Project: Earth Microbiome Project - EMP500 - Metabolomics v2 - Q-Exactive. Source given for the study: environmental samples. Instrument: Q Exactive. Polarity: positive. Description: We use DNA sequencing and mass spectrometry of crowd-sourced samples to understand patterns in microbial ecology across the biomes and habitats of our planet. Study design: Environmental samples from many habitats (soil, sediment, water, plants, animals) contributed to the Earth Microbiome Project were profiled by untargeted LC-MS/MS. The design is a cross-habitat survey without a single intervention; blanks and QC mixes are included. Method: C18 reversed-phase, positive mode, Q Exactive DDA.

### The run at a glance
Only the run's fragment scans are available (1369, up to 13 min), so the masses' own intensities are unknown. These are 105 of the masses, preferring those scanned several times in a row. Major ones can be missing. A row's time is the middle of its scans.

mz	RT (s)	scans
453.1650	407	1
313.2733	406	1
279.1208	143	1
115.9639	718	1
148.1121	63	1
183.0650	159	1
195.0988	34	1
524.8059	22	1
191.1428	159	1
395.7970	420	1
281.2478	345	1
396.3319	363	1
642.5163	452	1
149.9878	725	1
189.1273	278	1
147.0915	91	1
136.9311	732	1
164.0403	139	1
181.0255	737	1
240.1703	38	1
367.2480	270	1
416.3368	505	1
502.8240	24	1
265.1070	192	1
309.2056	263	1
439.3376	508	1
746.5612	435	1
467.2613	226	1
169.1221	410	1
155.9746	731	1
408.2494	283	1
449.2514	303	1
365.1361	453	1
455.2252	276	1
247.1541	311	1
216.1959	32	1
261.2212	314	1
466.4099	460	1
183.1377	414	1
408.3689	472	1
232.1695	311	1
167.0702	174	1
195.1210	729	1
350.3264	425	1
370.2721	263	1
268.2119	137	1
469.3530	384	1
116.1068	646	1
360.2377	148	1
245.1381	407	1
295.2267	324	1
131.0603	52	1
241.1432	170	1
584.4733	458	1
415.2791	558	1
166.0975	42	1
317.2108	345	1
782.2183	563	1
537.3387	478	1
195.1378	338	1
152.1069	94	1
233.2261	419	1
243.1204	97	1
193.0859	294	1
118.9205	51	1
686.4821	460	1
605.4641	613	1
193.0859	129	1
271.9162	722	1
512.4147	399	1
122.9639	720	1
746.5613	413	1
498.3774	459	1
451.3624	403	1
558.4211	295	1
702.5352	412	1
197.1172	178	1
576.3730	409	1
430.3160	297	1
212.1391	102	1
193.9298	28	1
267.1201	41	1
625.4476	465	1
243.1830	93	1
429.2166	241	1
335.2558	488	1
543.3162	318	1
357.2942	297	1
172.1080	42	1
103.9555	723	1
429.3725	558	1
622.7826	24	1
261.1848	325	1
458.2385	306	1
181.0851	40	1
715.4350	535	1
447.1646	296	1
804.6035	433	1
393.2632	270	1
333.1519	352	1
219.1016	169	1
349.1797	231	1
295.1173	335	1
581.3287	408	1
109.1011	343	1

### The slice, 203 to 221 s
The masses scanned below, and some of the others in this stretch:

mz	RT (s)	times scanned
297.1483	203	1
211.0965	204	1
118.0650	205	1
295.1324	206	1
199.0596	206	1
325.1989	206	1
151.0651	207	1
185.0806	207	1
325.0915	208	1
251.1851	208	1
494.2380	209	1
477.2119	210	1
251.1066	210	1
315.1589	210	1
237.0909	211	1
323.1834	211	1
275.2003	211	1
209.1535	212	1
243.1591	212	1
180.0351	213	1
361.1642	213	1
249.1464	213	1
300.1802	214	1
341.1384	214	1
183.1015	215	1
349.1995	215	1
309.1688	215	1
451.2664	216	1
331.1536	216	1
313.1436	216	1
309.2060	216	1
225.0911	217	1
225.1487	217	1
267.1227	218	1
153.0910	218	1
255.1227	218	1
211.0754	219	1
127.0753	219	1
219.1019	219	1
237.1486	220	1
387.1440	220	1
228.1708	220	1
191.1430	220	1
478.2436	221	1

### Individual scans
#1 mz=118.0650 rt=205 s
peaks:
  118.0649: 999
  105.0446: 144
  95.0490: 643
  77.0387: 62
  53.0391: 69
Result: Best ion formula, uncertain: C8H8N+.

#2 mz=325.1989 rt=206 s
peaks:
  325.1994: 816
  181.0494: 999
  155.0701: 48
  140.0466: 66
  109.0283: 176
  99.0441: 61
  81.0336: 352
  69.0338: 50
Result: Best ion formula, uncertain: C16H30NaO5+. Another ion of the same compound would help confirm this.

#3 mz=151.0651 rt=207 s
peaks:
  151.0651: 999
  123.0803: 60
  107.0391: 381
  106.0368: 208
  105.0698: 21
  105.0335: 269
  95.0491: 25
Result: Unknown.

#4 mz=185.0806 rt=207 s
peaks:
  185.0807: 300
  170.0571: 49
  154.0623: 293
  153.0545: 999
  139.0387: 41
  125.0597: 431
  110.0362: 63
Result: 3,4,5-Trimethoxyphenol, C9H12O4, [M+H]+, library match (level 2). SMILES COc1cc(O)cc(OC)c1OC.
Annotated peaks: 125.0597: C7H9O2+ (loss of C2H4O2); 139.0387: C7H7O3+ (loss of C2H6O); 153.0545: C8H9O3+ (loss of CH4O); 154.0623: C8H10O3+•; 185.0807: precursor

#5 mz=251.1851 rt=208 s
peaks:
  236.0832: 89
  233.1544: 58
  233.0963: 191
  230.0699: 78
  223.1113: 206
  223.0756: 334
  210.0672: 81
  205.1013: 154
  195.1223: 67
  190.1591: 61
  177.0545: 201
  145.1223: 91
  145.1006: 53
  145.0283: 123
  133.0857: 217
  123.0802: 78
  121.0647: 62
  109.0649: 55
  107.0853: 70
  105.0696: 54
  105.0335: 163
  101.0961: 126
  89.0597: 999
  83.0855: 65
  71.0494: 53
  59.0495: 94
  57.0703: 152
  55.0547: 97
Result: Tentatively Tetraethyleneglycol monobutyl ether, CCCCOCCOCCOCCOCCO or a related isomer (C12H26O5, [M+H]+).
Structure candidates for C12H26O5 [M+H]+, most likely first: Tetraethyleneglycol monobutyl ether, CCCCOCCOCCOCCOCCO: 0.32; other: 0.68
Annotated peaks: 55.0547: C4H7+; 57.0703: C4H9+; 59.0495: C3H7O+; 71.0494: C4H7O+; 83.0855: C6H11+; 89.0597: C4H9O2+; 101.0961: C6H13O+; 105.0696: C8H9+; 107.0853: C8H11+; 109.0649: C7H9O+; 121.0647: C8H9O+; 123.0802: C8H11O+; 133.0857: C6H13O3+; 145.1223: C8H17O2+; 195.1223: C8H19O5+ (loss of C4H8)

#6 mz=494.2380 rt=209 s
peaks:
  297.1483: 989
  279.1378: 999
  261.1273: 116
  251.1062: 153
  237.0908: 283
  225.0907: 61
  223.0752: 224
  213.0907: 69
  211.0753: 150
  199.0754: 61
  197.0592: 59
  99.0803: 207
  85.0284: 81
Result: Ion formula C25H36NO9+; adduct and structure open.
Annotated peaks: 85.0284: C4H5O2+; 99.0803: C6H11O+; 197.0592: C13H9O2+; 199.0754: C13H11O2+; 211.0753: C14H11O2+; 213.0907: C14H13O2+; 223.0752: C15H11O2+; 225.0907: C15H13O2+; 237.0908: C16H13O2+; 251.1062: C17H15O2+; 261.1273: C19H17O+; 297.1483: C19H21O3+

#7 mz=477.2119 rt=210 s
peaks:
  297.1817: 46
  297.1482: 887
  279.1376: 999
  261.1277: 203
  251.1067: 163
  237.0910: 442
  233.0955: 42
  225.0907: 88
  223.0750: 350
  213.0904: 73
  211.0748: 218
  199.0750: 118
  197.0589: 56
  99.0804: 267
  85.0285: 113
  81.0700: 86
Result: Likely formula C25H32O9 ([M+H]+, ion C25H33O9+).
Annotated peaks: 81.0700: C6H9+; 85.0285: C4H5O2+; 99.0804: C6H11O+; 197.0589: C13H9O2+; 199.0750: C13H11O2+; 211.0748: C14H11O2+; 213.0904: C14H13O2+; 223.0750: C15H11O2+; 225.0907: C15H13O2+; 233.0955: C17H13O+; 237.0910: C16H13O2+; 251.1067: C17H15O2+; 261.1277: C19H17O+; 279.1376: C19H19O2+; 297.1482: C19H21O3+

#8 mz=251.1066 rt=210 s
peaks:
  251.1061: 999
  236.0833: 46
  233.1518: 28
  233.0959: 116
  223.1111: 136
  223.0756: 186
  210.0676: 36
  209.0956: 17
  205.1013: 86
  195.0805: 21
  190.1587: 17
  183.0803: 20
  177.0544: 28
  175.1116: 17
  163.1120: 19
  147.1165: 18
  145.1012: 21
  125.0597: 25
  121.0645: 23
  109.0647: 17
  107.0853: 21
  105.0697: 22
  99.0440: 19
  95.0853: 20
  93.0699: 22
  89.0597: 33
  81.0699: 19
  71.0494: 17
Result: Ion formula C17H15O2+; adduct and structure open.
Annotated peaks: 71.0494: C4H7O+; 81.0699: C6H9+; 93.0699: C7H9+; 99.0440: C5H7O2+; 105.0697: C8H9+; 109.0647: C7H9O+; 121.0645: C8H9O+; 125.0597: C7H9O2+; 183.0803: C13H11O+ (loss of C4H4O); 195.0805: C14H11O+ (loss of C3H4O); 205.1013: C16H13+ (loss of CH2O2); 209.0956: C15H13O+ (loss of C2H2O); 210.0676: C14H10O2+•; 223.0756: C15H11O2+ (loss of C2H4); 223.1111: C16H15O+ (loss of CO); 233.0959: C17H13O+ (loss of H2O); 236.0833: C16H12O2+•; 251.1061: precursor

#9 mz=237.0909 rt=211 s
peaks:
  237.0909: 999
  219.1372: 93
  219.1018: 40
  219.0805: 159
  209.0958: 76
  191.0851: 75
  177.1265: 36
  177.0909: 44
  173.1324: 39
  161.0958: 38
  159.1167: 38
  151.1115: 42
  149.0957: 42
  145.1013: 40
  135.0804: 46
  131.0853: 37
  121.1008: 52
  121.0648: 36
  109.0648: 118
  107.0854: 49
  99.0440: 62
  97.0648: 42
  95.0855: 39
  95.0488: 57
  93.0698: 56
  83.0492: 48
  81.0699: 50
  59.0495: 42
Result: Ion formula C16H13O2+; adduct and structure open.

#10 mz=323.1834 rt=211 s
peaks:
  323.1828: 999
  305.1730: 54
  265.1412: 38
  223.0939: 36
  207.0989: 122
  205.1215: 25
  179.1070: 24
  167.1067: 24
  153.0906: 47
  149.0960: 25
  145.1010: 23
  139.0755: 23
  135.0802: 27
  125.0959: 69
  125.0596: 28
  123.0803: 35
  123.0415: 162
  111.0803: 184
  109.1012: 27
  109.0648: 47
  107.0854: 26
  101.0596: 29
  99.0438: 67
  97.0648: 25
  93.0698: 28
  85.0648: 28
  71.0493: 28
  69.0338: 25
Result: Tentative formulas, best first: C16H28NaO5+ 0.26. Mass differences fit H2O to 305.1730. Small ions: 167.1067 C10H15O2+, 149.0960 C10H13O+, 145.1010 C11H13+, 139.0755 C8H11O2+, 135.0802 C9H11O+, 125.0959 C8H13O+, 125.0596 C7H9O2+, 123.0803 C8H11O+, 111.0803 C7H11O+, 109.1012 C8H13+, 109.0648 C7H9O+, 107.0854 C8H11+, 101.0596 C5H9O2+, 99.0438 C5H7O2+, 97.0648 C6H9O+, 93.0698 C7H9+, 85.0648 C5H9O+, 71.0493 C4H7O+, 69.0338 C4H5O+.

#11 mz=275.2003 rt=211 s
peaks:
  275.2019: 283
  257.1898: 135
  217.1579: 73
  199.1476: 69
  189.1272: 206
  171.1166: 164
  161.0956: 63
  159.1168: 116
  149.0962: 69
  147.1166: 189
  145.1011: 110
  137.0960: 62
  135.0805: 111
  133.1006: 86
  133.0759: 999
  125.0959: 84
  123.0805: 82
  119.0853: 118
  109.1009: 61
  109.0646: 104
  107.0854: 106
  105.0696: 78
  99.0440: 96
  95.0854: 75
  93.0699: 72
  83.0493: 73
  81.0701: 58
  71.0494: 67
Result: Ion formula C18H27O2+; adduct and structure open.
Annotated peaks: 71.0494: C4H7O+; 81.0701: C6H9+; 83.0493: C5H7O+; 93.0699: C7H9+; 95.0854: C7H11+; 99.0440: C5H7O2+; 105.0696: C8H9+; 107.0854: C8H11+; 109.0646: C7H9O+; 109.1009: C8H13+; 119.0853: C9H11+; 123.0805: C8H11O+; 125.0959: C8H13O+; 133.1006: C10H13+; 137.0960: C9H13O+; 145.1011: C11H13+; 147.1166: C11H15+; 149.0962: C10H13O+; 159.1168: C12H15+; 161.0956: C11H13O+; 171.1166: C13H15+; 189.1272: C13H17O+ (loss of C5H10O); 199.1476: C15H19+ (loss of C3H8O2); 217.1579: C15H21O+ (loss of C3H6O); 257.1898: C18H25O+ (loss of H2O); 275.2019: precursor

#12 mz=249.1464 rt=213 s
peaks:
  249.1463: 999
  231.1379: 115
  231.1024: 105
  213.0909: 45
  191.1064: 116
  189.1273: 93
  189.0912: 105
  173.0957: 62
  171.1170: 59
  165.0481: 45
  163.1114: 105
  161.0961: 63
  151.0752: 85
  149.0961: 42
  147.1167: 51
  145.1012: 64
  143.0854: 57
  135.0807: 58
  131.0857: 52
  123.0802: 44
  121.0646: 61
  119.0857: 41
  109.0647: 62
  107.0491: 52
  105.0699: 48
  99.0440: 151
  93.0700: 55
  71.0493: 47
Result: Small ions: 163.1114 C11H15O+, 147.1167 C11H15+, 143.0854 C11H11+, 123.0802 C8H11O+, 121.0646 C8H9O+, 109.0647 C7H9O+, 99.0440 C5H7O2+, 93.0700 C7H9+, 71.0493 C4H7O+.

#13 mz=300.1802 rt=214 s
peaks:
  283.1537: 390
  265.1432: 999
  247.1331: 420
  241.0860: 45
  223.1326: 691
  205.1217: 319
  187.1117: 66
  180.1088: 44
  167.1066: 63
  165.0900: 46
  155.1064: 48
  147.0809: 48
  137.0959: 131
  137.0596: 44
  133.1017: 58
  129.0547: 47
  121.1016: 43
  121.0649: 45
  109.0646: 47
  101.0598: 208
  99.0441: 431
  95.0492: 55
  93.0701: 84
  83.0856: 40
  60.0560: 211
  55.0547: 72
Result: Likely formula C15H22O5 ([M+NH4]+, ion C15H26NO5+).
Structure candidates for C15H22O5 [M+NH4]+, most likely first: 2,5,8,11,14-Pentadecanepentone, CC(=O)CCC(=O)CCC(=O)CCC(=O)CCC(C)=O: 0.13; other: 0.87
Annotated peaks: 55.0547: C4H7+; 83.0856: C6H11+; 93.0701: C7H9+; 95.0492: C6H7O+; 99.0441: C5H7O2+; 101.0598: C5H9O2+; 109.0646: C7H9O+; 121.0649: C8H9O+; 121.1016: C9H13+; 129.0547: C6H9O3+; 133.1017: C10H13+; 137.0596: C8H9O2+; 137.0959: C9H13O+; 147.0809: C10H11O+; 155.1064: C9H15O2+; 165.0900: C10H13O2+; 167.1066: C10H15O2+; 187.1117: C13H15O+; 205.1217: C13H17O2+; 223.1326: C13H19O3+ (loss of C2H7NO2); 247.1331: C15H19O3+ (loss of 2 H2O + NH3); 265.1432: C15H21O4+ (loss of H2O + NH3); 283.1537: C15H23O5+ (loss of NH3)

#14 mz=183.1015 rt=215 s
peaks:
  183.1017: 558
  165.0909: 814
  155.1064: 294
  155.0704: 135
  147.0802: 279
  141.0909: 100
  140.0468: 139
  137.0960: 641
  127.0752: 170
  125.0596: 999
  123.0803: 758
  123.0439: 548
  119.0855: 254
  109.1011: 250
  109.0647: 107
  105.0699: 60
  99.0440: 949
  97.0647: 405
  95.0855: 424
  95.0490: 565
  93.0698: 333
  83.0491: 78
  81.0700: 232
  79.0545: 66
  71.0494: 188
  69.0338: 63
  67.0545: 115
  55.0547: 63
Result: Ion formula C10H15O3+; adduct and structure open.
Annotated peaks: 55.0547: C4H7+; 67.0545: C5H7+; 69.0338: C4H5O+; 71.0494: C4H7O+; 79.0545: C6H7+; 81.0700: C6H9+; 83.0491: C5H7O+; 93.0698: C7H9+ (loss of C3H6O3); 95.0490: C6H7O+ (loss of C4H8O2); 95.0855: C7H11+ (loss of C3H4O3); 97.0647: C6H9O+ (loss of C4H6O2); 99.0440: C5H7O2+ (loss of C5H8O); 105.0699: C8H9+ (loss of C2H6O3); 109.0647: C7H9O+ (loss of C3H6O2); 109.1011: C8H13+ (loss of C2H2O3); 119.0855: C9H11+ (loss of CH2O2 + H2O); 123.0439: C7H7O2+ (loss of C3H8O); 123.0803: C8H11O+ (loss of C2H4O2); 125.0596: C7H9O2+ (loss of C3H6O); 127.0752: C7H11O2+ (loss of C3H4O); 137.0960: C9H13O+ (loss of CH2O2); 140.0468: C7H8O3+•; 141.0909: C8H13O2+ (loss of C2H2O); 147.0802: C10H11O+ (loss of 2 H2O); 155.0704: C8H11O3+ (loss of C2H4); 155.1064: C9H15O2+ (loss of CO); 165.0909: C10H13O2+ (loss of H2O); 183.1017: precursor

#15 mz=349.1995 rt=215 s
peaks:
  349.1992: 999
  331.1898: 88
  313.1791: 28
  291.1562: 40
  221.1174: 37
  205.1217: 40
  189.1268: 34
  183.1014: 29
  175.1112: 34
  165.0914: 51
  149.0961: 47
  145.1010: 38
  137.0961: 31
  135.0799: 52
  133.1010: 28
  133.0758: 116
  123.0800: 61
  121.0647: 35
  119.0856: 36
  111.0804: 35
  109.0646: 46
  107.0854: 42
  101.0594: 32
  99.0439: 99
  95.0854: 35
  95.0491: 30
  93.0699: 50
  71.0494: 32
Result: Ion formula C20H29O5+; adduct and structure open.
Annotated peaks: 71.0494: C4H7O+; 93.0699: C7H9+; 95.0491: C6H7O+; 95.0854: C7H11+; 99.0439: C5H7O2+; 101.0594: C5H9O2+; 107.0854: C8H11+; 109.0646: C7H9O+; 111.0804: C7H11O+; 119.0856: C9H11+; 121.0647: C8H9O+; 123.0800: C8H11O+; 133.1010: C10H13+; 135.0799: C9H11O+; 137.0961: C9H13O+; 145.1010: C11H13+; 149.0961: C10H13O+; 165.0914: C10H13O2+; 175.1112: C12H15O+; 183.1014: C10H15O3+; 189.1268: C13H17O+; 205.1217: C13H17O2+; 221.1174: C13H17O3+; 313.1791: C20H25O3+ (loss of 2 H2O); 331.1898: C20H27O4+ (loss of H2O); 349.1992: precursor

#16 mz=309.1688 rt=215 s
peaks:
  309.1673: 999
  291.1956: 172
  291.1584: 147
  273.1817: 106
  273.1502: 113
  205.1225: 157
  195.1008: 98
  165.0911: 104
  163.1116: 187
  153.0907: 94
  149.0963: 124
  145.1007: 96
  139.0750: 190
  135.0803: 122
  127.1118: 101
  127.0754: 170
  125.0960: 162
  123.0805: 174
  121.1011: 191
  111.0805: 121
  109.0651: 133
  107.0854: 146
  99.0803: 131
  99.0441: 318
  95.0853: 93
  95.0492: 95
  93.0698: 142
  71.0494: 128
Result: Tentative formulas, best first: C17H25O5+ 0.81. Under C17H25O5+: assigned ions: 291.1584 C17H23O4+, 205.1225 C13H17O2+, 195.1008 C11H15O3+, 165.0911 C10H13O2+, 163.1116 C11H15O+, 153.0907 C9H13O2+, 149.0963 C10H13O+, 145.1007 C11H13+, 139.0750 C8H11O2+, 135.0803 C9H11O+, 127.1118 C8H15O+, 127.0754 C7H11O2+, 125.0960 C8H13O+, 123.0805 C8H11O+, 121.1011 C9H13+, 111.0805 C7H11O+, 109.0651 C7H9O+, 107.0854 C8H11+, 99.0803 C6H11O+, 99.0441 C5H7O2+, 95.0853 C7H11+, 95.0492 C6H7O+, 93.0698 C7H9+, 71.0494 C4H7O+. Mass differences fit H2O to 291.1584, C6H10O4 to 163.1116.

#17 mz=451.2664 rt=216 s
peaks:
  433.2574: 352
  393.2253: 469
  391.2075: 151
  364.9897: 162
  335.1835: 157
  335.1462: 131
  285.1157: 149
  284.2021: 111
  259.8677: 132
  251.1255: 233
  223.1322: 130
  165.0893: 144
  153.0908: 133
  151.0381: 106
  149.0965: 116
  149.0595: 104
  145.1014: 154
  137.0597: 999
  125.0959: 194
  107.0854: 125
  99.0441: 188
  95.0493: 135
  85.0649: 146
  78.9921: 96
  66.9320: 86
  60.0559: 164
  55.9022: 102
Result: Tentative formulas, best first: C23H40NaO7+ 0.63. Top candidate: [M+Na]+ of C23H40O7. Under C23H40NaO7+: assigned product ions: 433.2574 C23H38NaO6+, 393.2253 C20H34NaO6+, 335.1835 C17H28NaO5+, 335.1462 C16H24NaO6+, 251.1255 C12H20NaO4+, 223.1322 C13H19O3+, 165.0893 C8H14NaO2+, 153.0908 C9H13O2+, 151.0381 C8H7O3+, 149.0965 C10H13O+, 149.0595 C9H9O2+, 145.1014 C11H13+, 137.0597 C8H9O2+, 125.0959 C8H13O+, 107.0854 C8H11+, 99.0441 C5H7O2+, 95.0493 C6H7O+, 85.0649 C5H9O+.

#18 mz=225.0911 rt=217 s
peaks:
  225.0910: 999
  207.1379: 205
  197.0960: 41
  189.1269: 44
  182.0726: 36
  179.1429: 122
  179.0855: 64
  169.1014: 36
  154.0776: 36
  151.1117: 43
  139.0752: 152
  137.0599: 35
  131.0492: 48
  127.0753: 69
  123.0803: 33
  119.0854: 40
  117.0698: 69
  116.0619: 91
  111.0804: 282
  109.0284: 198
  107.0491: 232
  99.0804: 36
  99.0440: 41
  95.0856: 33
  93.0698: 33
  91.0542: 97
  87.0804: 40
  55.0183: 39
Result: Likely formula C15H12O2 ([M+H]+, ion C15H13O2+).

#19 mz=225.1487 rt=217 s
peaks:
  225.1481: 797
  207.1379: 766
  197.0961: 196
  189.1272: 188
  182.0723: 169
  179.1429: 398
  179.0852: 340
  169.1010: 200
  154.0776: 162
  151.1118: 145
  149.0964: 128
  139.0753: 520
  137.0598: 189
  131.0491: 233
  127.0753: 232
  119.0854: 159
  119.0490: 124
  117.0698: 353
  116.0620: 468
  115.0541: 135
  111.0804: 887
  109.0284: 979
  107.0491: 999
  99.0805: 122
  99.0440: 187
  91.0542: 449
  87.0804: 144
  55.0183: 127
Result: Ion formula C13H21O3+; adduct and structure open.
Annotated peaks: 55.0183: C3H3O+; 87.0804: C5H11O+; 91.0542: C7H7+; 99.0440: C5H7O2+; 99.0805: C6H11O+; 107.0491: C7H7O+; 109.0284: C6H5O2+; 111.0804: C7H11O+; 115.0541: C9H7+; 116.0620: C9H8+•; 117.0698: C9H9+; 119.0490: C8H7O+; 119.0854: C9H11+; 127.0753: C7H11O2+ (loss of C6H10O); 137.0598: C8H9O2+ (loss of C5H12O); 139.0753: C8H11O2+ (loss of C5H10O); 149.0964: C10H13O+ (loss of C3H8O2); 151.1118: C10H15O+ (loss of C3H6O2); 179.1429: C12H19O+ (loss of CH2O2); 189.1272: C13H17O+ (loss of 2 H2O); 207.1379: C13H19O2+ (loss of H2O); 225.1481: precursor

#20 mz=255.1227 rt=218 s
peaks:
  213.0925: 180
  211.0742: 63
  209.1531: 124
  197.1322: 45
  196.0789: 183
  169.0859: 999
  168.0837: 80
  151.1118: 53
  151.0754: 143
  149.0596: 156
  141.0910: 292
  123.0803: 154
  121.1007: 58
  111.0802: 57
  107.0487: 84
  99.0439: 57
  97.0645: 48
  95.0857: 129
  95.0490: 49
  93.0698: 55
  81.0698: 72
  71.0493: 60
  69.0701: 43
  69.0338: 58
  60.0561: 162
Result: Likely formula C13H18O5 ([M+H]+, ion C13H19O5+). This scan alone may not settle the call.
Annotated peaks: 69.0338: C4H5O+; 69.0701: C5H9+; 71.0493: C4H7O+; 81.0698: C6H9+; 93.0698: C7H9+; 95.0490: C6H7O+; 95.0857: C7H11+; 97.0645: C6H9O+; 99.0439: C5H7O2+; 107.0487: C7H7O+; 111.0802: C7H11O+; 121.1007: C9H13+; 123.0803: C8H11O+; 141.0910: C8H13O2+; 149.0596: C9H9O2+; 151.0754: C9H11O2+; 151.1118: C10H15O+; 169.0859: C9H13O3+ (loss of C4H6O2)

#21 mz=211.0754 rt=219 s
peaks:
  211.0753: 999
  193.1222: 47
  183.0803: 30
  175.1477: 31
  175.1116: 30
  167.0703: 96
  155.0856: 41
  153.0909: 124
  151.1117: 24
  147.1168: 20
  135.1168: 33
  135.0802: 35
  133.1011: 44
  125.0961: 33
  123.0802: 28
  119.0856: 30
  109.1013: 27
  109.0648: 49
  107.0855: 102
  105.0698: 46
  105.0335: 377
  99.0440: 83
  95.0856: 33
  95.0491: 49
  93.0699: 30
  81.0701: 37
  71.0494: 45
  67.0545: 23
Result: Likely formula C14H10O2 ([M+H]+, ion C14H11O2+).

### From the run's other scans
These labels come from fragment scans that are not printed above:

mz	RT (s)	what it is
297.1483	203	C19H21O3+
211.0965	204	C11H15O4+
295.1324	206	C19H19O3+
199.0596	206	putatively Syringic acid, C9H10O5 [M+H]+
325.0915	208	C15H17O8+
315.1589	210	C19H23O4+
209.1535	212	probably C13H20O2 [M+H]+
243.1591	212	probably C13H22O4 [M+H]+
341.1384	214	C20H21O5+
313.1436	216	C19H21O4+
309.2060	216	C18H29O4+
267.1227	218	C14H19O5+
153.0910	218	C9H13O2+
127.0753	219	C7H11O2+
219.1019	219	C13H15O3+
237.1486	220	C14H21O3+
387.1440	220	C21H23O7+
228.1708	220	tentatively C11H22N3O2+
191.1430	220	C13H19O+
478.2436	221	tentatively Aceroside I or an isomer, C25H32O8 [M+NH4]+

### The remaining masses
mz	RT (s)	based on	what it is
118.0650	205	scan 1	tentatively C8H8N+
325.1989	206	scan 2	tentatively C16H30NaO5+
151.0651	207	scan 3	unassigned
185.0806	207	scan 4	putatively 3,4,5-Trimethoxyphenol, C9H12O4 [M+H]+
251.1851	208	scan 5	tentatively Tetraethyleneglycol monobutyl ether or an isomer, C12H26O5 [M+H]+, usually a lab contaminant
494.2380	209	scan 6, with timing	probably [M+NH4]+ of the molecule that gives 477.2119 (C25H32O9)
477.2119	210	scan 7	probably C25H32O9 [M+H]+
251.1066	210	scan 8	C17H15O2+
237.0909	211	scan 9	probably C16H13O2+
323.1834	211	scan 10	unassigned
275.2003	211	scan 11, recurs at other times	C18H27O2+ (perhaps background, or a peak's tail)
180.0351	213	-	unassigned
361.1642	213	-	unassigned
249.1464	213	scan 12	unassigned
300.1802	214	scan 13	probably C15H22O5 [M+NH4]+
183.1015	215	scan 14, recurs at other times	C10H15O3+ (perhaps background, or a peak's tail)
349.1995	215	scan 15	C20H29O5+
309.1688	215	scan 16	unassigned
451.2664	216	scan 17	unassigned
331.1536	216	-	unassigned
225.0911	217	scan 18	probably C15H12O2 [M+H]+
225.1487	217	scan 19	C13H21O3+
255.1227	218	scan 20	probably C13H18O5 [M+H]+
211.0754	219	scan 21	probably C14H10O2 [M+H]+

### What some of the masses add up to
- At 210 s, 2 masses probably come from one molecule, C25H32O9: 477.2119 [M+H]+ and 494.2380 [M+NH4]+.